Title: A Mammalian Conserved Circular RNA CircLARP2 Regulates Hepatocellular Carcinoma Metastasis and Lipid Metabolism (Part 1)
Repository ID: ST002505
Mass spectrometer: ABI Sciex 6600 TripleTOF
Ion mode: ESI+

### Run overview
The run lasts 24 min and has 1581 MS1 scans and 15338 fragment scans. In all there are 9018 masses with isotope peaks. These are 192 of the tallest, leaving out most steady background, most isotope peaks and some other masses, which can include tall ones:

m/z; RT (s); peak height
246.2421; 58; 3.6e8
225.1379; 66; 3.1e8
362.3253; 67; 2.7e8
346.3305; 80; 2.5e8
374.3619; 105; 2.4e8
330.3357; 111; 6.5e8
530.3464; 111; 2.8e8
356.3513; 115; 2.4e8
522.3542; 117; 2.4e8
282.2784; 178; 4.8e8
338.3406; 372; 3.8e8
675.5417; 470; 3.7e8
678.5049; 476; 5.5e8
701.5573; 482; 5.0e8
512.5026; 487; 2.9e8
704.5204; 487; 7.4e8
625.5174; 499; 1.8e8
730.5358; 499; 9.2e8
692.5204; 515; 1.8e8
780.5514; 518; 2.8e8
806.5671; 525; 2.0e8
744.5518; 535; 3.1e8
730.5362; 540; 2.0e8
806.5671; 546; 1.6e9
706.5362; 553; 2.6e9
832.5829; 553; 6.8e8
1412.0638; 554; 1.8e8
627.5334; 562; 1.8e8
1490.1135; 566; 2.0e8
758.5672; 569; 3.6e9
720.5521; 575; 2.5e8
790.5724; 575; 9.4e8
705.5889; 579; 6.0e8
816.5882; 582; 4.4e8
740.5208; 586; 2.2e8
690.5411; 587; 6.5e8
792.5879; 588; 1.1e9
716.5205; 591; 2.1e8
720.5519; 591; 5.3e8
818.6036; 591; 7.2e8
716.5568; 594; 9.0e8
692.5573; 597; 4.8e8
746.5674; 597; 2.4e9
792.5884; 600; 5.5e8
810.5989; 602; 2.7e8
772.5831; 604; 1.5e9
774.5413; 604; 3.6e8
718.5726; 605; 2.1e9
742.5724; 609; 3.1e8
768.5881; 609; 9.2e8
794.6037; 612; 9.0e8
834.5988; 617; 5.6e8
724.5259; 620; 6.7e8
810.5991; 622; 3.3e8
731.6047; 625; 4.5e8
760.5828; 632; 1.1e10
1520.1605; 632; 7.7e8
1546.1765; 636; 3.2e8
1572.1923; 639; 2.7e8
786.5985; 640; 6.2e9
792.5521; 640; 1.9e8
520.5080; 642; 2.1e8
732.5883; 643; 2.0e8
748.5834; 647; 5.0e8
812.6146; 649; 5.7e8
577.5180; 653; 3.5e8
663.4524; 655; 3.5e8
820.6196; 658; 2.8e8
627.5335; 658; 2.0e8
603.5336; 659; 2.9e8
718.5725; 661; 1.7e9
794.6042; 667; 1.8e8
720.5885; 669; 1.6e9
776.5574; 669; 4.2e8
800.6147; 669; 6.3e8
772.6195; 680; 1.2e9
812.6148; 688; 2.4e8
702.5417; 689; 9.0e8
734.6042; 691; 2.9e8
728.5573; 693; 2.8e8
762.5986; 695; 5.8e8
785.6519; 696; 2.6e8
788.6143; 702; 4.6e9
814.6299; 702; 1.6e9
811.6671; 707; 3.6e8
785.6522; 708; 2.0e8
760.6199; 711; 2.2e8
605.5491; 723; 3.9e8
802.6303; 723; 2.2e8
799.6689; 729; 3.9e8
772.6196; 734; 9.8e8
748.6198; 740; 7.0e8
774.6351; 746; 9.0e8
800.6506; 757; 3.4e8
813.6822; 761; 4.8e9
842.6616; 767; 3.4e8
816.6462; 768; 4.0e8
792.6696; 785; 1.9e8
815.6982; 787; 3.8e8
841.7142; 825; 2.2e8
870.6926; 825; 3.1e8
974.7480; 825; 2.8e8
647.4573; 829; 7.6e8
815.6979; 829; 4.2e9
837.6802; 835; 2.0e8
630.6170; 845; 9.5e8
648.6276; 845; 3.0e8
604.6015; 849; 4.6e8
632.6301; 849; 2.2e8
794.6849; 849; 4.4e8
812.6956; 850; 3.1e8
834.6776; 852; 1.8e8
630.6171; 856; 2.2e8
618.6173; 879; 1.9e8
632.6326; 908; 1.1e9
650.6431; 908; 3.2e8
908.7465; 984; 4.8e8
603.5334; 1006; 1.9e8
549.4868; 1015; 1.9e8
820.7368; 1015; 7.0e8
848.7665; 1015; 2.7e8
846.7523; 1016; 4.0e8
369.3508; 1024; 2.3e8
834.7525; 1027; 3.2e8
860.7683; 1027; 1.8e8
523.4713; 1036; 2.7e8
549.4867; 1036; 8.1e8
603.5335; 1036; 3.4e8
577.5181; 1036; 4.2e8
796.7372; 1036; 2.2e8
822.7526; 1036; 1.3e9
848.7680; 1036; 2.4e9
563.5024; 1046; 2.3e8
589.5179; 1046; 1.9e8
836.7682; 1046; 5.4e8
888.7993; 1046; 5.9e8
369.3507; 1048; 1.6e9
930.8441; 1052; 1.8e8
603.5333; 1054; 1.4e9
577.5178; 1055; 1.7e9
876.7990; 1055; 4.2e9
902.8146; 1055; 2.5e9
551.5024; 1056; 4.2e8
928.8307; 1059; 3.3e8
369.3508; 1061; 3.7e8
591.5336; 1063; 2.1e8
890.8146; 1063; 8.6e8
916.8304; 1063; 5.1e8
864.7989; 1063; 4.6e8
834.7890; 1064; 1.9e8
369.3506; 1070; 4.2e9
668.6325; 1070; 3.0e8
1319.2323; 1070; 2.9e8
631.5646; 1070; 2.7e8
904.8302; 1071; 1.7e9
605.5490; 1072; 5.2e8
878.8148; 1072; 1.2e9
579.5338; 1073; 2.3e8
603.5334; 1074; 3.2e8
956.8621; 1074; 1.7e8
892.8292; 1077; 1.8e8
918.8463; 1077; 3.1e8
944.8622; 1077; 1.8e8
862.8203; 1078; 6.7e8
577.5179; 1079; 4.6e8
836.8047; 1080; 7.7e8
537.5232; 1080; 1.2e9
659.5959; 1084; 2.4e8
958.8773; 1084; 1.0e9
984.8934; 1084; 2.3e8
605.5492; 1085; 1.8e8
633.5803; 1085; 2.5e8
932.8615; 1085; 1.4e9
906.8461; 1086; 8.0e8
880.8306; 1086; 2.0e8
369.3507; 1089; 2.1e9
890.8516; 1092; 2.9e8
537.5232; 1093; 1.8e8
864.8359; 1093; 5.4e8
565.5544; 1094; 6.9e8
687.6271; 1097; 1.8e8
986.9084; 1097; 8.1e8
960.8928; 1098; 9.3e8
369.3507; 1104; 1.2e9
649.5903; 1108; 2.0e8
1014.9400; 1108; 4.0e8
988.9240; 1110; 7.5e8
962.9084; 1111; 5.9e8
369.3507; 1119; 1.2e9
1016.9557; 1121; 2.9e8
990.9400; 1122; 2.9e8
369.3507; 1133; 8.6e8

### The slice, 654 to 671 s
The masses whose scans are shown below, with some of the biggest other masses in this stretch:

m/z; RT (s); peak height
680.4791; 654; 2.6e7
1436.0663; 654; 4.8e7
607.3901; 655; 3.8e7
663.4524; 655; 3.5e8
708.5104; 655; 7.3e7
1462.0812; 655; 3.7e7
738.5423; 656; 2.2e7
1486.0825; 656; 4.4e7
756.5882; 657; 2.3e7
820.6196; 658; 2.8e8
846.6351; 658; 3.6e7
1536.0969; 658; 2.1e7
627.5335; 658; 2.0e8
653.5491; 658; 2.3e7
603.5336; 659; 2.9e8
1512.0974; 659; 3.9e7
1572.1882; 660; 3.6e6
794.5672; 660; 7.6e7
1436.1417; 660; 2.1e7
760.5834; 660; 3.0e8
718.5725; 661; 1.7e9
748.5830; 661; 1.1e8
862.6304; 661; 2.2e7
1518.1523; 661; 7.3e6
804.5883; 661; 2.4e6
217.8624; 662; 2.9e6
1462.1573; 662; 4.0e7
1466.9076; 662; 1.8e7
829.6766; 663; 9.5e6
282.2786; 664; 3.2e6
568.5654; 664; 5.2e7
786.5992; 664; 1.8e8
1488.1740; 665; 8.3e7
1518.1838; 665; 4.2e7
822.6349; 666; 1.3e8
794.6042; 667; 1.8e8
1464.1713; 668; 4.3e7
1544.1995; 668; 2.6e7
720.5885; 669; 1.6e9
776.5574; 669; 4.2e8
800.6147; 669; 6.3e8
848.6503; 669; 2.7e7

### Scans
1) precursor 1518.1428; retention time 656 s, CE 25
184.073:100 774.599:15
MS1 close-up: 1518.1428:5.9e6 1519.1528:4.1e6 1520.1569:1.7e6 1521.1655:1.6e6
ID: Likely the lipid PC 33:0 (C41H82NO8P, [2M+Na]+). This ion alone may not settle the call.

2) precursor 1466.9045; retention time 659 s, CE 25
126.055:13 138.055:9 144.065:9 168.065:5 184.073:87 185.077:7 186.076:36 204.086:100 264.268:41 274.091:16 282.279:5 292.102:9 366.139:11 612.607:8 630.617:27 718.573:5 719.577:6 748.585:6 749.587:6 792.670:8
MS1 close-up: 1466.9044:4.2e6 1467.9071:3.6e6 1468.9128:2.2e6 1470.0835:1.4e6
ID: Small ions: 168.065 C8H10NO3+, 144.065 C6H10NO3+, 138.055 C7H8NO2+, 126.055 C6H8NO2+.

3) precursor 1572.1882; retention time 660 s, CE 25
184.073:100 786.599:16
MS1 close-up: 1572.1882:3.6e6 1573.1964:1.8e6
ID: Likely the lipid PC 36:2 (C44H84NO8P, [2M+H]+). This ion alone may not settle the call.
Peak assignments:
  184.073 C5H15NO4P+

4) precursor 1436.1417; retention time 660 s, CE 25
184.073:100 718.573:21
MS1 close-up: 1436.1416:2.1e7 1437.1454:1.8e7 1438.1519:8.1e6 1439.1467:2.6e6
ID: Likely the lipid PC O-32:1 (C40H80NO7P, [2M+H]+). This ion alone may not settle the call.
Peak assignments:
  184.073 C5H15NO4P+

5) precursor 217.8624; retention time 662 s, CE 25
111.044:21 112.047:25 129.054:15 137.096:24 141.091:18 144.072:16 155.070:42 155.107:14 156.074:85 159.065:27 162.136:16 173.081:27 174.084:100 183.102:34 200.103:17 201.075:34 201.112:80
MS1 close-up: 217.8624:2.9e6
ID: No confident match or formula.

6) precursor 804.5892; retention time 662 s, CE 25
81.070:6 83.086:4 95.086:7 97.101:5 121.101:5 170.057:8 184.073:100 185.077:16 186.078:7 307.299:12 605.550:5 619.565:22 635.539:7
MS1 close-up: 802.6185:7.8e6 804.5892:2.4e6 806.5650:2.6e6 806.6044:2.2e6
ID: Ion formula C45H84NNaO7P+; adduct and structure open. Class: Glycerophospholipids. This ion alone may not settle the call.
Peak assignments:
  81.070 C6H9+
  83.086 C6H11+
  95.086 C7H11+
  97.101 C7H13+
  121.101 C9H13+
  307.299 C21H39O+

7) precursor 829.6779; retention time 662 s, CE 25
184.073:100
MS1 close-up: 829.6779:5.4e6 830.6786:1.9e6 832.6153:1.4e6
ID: Likely the lipid SM 42:2;O3 (C47H93N2O7P, [M+H]+).
Peak assignments:
  184.073 C5H15NO4P+

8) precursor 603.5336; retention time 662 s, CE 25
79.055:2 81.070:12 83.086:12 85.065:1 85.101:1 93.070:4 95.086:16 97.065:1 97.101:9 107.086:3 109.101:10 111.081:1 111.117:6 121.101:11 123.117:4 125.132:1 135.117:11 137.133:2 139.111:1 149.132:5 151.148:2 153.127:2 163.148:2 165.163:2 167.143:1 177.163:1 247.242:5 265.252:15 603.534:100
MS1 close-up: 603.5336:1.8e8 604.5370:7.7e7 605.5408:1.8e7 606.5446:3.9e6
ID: Ion formula C39H71O4+; adduct and structure open. Class: Glycerolipids.
Peak assignments:
  79.055 C6H7+
  81.070 C6H9+
  83.086 C6H11+
  85.065 C5H9O+
  85.101 C6H13+
  93.070 C7H9+
  95.086 C7H11+
  97.065 C6H9O+
  97.101 C7H13+
  107.086 C8H11+
  109.101 C8H13+
  111.081 C7H11O+
  111.117 C8H15+
  121.101 C9H13+
  123.117 C9H15+
  125.132 C9H17+
  135.117 C10H15+
  137.133 C10H17+
  149.132 C11H17+
  151.148 C11H19+
  153.127 C10H17O+
  163.148 C12H19+
  165.163 C12H21+
  167.143 C11H19O+
  177.163 C13H21+
  247.242 C18H31+
  265.252 C18H33O+
  603.534 precursor

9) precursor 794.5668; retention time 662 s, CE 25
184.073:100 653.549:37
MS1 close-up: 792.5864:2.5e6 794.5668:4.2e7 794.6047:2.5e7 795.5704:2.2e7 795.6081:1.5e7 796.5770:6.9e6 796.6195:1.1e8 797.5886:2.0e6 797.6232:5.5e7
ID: Ion formula C45H81NO8P+; adduct and structure open. Class: Glycerophospholipids.
Peak assignments:
  184.073 C5H15NO4P+

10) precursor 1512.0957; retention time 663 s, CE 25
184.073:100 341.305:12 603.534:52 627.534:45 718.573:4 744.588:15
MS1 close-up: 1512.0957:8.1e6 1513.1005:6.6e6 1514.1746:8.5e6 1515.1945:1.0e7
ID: Likely the lipid PC 34:3 (C42H78NO8P, [2M+H]+). This ion alone may not settle the call.
Peak assignments:
  184.073 C5H15NO4P+
  341.305 C21H41O3+

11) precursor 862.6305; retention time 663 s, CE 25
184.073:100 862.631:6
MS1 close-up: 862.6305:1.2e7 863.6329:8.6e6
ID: C50H89NO8P+; most likely C50H88NO8P as [M+H]+. No structure assigned. Class: Glycerophospholipids.
Peak assignments:
  184.073 C5H15NO4P+
  862.631 precursor

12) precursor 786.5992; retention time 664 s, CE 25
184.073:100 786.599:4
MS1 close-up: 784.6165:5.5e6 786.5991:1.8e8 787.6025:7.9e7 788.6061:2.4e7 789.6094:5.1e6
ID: Ion formula C44H85NO8P+; adduct and structure open. Class: Glycerophospholipids.
Peak assignments:
  184.073 C5H15NO4P+
  786.599 precursor

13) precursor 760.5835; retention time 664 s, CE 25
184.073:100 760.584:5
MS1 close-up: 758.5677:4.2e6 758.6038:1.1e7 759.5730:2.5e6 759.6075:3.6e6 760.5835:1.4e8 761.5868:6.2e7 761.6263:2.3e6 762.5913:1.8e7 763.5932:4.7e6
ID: C42H83NO8P+; most likely C42H82NO8P as [M+H]+. No structure assigned. Class: Glycerophospholipids.
Peak assignments:
  184.073 C5H15NO4P+
  760.584 precursor

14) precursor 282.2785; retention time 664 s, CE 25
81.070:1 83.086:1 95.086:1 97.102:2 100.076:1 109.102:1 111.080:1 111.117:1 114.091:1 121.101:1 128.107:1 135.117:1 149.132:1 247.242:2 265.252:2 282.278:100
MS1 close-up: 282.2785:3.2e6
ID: Lipid FA 18:1 amide (C18H35NO, [M+H]+), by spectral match. Compound class: fatty acid amide.
Peak assignments:
  83.086 C6H11+
  95.086 C7H11+
  97.102 C7H13+
  111.117 C8H15+
  114.091 C6H12NO+
  135.117 C10H15+
  149.132 C11H17+
  247.242 C18H31+ loss of H2O + NH3
  265.252 C18H33O+ loss of NH3
  282.278 precursor

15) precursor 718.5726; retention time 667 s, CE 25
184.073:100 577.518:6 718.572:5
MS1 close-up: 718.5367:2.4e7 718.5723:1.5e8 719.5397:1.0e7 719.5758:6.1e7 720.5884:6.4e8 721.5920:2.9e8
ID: Comes out with scan 4, and together they fit one molecule, C40H80NO7P, as [2M+H]+ there and [M+H]+ here. ether phosphatidylcholine; PC O-32:1; C40H80NO7P; [M+H]+.
Peak assignments:
  184.073 C5H15NO4P+
  577.518 C37H69O4+
  718.572 precursor

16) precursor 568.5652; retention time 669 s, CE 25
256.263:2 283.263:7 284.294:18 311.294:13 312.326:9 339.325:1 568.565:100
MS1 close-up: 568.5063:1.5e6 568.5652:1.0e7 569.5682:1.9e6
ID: Ion formula C36H74NO3+; adduct and structure open. Class: Fatty Acyls.
Peak assignments:
  256.263 C16H34NO+
  283.263 C18H35O2+
  284.294 C18H38NO+
  311.294 C20H39O2+
  312.326 C20H42NO+
  339.325 C22H43O2+
  568.565 precursor

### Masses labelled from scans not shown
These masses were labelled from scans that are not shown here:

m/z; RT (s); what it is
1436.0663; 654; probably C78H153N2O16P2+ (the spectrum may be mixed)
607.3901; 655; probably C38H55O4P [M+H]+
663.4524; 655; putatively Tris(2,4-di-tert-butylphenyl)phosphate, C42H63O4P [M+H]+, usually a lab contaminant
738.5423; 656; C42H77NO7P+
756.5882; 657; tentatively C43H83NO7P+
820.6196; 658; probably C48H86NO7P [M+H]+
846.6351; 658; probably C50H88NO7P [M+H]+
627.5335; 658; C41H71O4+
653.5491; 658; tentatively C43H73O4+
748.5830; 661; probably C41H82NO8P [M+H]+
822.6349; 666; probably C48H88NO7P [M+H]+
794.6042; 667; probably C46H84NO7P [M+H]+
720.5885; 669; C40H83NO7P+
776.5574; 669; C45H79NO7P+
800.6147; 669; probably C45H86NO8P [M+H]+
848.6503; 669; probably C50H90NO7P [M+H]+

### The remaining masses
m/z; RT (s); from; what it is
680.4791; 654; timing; probably [M+NH4]+ of the molecule that gives 663.4524 (putatively Tris(2,4-di-tert-butylphenyl)phosphate), usually a lab contaminant
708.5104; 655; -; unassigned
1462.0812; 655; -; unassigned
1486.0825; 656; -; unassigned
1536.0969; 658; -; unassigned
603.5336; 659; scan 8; C39H71O4+
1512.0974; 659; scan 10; likely PC 34:3, C42H78NO8P [2M+H]+
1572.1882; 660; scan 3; likely PC 36:2, C44H84NO8P [2M+H]+
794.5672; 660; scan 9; C45H81NO8P+
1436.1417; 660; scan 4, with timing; probably [2M+H]+ of the molecule that gives 718.5725 (PC O-32:1)
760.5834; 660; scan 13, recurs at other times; probably C42H82NO8P [M+H]+ (perhaps background, or a peak's tail)
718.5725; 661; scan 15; PC O-32:1, C40H80NO7P [M+H]+
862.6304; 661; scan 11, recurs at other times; probably C50H88NO8P [M+H]+ (perhaps background, or a peak's tail)
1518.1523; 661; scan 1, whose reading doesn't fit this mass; unassigned
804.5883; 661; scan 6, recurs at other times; probably C45H84NNaO7P+ (perhaps background, or a peak's tail)
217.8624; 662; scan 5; unassigned
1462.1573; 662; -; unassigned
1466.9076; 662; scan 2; unassigned
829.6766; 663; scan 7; likely SM 42:2;O3, C47H93N2O7P [M+H]+
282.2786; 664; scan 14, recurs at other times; putatively FA 18:1 amide, C18H35NO [M+H]+, usually a lab contaminant (perhaps background, or a peak's tail)
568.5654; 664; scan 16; C36H74NO3+
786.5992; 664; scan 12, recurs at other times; C44H85NO8P+ (perhaps background, or a peak's tail)
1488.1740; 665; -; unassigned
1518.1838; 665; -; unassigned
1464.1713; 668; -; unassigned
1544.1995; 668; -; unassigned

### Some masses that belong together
- At 655 s, 2 masses probably come from one molecule, putatively Tris(2,4-di-tert-butylphenyl)phosphate (C42H63O4P), usually a lab contaminant: 663.4524 [M+H]+ and 680.4791 [M+NH4]+.
- At 661 s, 2 masses probably come from one molecule, PC O-32:1 (C40H80NO7P): 718.5725 [M+H]+ and 1436.1417 [2M+H]+.